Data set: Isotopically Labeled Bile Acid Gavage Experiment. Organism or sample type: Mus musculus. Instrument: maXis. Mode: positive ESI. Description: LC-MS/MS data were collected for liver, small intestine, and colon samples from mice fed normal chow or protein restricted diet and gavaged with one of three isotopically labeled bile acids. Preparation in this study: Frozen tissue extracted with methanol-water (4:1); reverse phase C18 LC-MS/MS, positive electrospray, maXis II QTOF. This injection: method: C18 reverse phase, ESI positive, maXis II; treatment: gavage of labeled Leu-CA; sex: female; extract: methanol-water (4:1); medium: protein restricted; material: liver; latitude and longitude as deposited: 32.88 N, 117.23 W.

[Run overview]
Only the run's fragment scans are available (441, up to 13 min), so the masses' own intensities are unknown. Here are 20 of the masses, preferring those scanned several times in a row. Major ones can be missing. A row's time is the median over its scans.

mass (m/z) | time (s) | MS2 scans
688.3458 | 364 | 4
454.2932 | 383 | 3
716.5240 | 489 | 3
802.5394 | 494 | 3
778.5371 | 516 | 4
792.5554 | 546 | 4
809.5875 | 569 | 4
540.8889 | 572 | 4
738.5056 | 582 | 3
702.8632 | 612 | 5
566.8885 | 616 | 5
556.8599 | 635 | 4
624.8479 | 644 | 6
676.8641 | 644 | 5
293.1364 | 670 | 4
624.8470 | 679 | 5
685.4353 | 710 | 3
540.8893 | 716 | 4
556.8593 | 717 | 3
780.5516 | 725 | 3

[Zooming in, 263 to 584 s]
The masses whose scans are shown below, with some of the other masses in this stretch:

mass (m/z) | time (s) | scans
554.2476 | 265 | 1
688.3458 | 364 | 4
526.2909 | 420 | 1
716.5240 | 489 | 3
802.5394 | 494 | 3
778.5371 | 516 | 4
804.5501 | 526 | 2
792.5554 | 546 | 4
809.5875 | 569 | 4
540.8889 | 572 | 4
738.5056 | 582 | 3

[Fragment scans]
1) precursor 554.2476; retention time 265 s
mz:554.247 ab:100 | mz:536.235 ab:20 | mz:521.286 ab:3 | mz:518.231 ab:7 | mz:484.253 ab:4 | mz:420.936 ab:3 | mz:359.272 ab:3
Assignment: Tentative formulas, best first: C34H37NO4P+, score 0.13.

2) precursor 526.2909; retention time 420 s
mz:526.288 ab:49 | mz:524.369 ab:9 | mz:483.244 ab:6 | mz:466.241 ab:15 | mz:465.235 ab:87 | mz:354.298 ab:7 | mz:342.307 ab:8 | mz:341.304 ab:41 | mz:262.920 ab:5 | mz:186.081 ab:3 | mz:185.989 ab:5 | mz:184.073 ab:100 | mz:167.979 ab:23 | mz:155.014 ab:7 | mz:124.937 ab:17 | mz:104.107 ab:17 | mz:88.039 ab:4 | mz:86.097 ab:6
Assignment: Tentative composition C27H45NO7P+. This spectrum alone may not be enough to confirm it.
Assigned peaks: 86.097 C5H12N+; 88.039 C3H6NO2+; 104.107 C5H14NO+; 184.073 C5H15NO4P+; 341.304 C21H41O3+; 526.288 precursor

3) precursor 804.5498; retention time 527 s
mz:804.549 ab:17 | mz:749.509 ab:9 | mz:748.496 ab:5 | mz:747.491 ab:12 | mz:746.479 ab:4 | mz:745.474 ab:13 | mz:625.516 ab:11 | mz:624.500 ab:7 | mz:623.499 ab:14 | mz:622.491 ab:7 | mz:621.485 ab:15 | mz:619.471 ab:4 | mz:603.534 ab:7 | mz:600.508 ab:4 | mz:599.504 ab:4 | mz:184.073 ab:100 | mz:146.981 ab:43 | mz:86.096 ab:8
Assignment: Probably PC 38:7, C46H78NO8P, as [M+H]+.
Assigned peaks: 86.096 C5H12N+; 184.073 C5H15NO4P+; 599.504 C39H67O4+; 603.534 C39H71O4+; 623.499 C34H72O7P+; 624.500 C40H66NO4+; 749.509 C43H74O8P+ loss of C3H5N; 804.549 precursor

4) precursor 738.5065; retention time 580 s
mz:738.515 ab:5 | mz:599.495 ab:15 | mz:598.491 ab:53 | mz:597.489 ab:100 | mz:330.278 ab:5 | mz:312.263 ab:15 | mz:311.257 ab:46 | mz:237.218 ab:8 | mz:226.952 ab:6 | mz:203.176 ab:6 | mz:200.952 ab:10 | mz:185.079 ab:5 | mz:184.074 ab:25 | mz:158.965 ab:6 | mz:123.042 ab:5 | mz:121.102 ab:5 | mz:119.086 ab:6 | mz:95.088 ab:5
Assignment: Ion formula C41H73NO8P+; adduct and structure open. Likely class: Glycerophospholipids. A better scan would help confirm this.
Assigned peaks: 119.086 C9H11+; 121.102 C9H13+; 311.257 C19H35O3+; 330.278 C22H36NO+; 597.489 C39H65O4+; 738.515 precursor

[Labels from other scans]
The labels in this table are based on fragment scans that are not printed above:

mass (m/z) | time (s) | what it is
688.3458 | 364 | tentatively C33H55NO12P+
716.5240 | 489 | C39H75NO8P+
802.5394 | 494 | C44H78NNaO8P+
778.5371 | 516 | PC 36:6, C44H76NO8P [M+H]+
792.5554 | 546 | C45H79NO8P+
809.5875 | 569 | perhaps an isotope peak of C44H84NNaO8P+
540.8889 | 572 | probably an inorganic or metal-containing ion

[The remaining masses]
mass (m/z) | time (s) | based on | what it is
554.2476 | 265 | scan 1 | unknown
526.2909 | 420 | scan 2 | tentatively C27H45NO7P+
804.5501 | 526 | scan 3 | likely PC 38:7, C46H78NO8P [M+H]+
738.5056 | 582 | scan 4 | probably C41H73NO8P+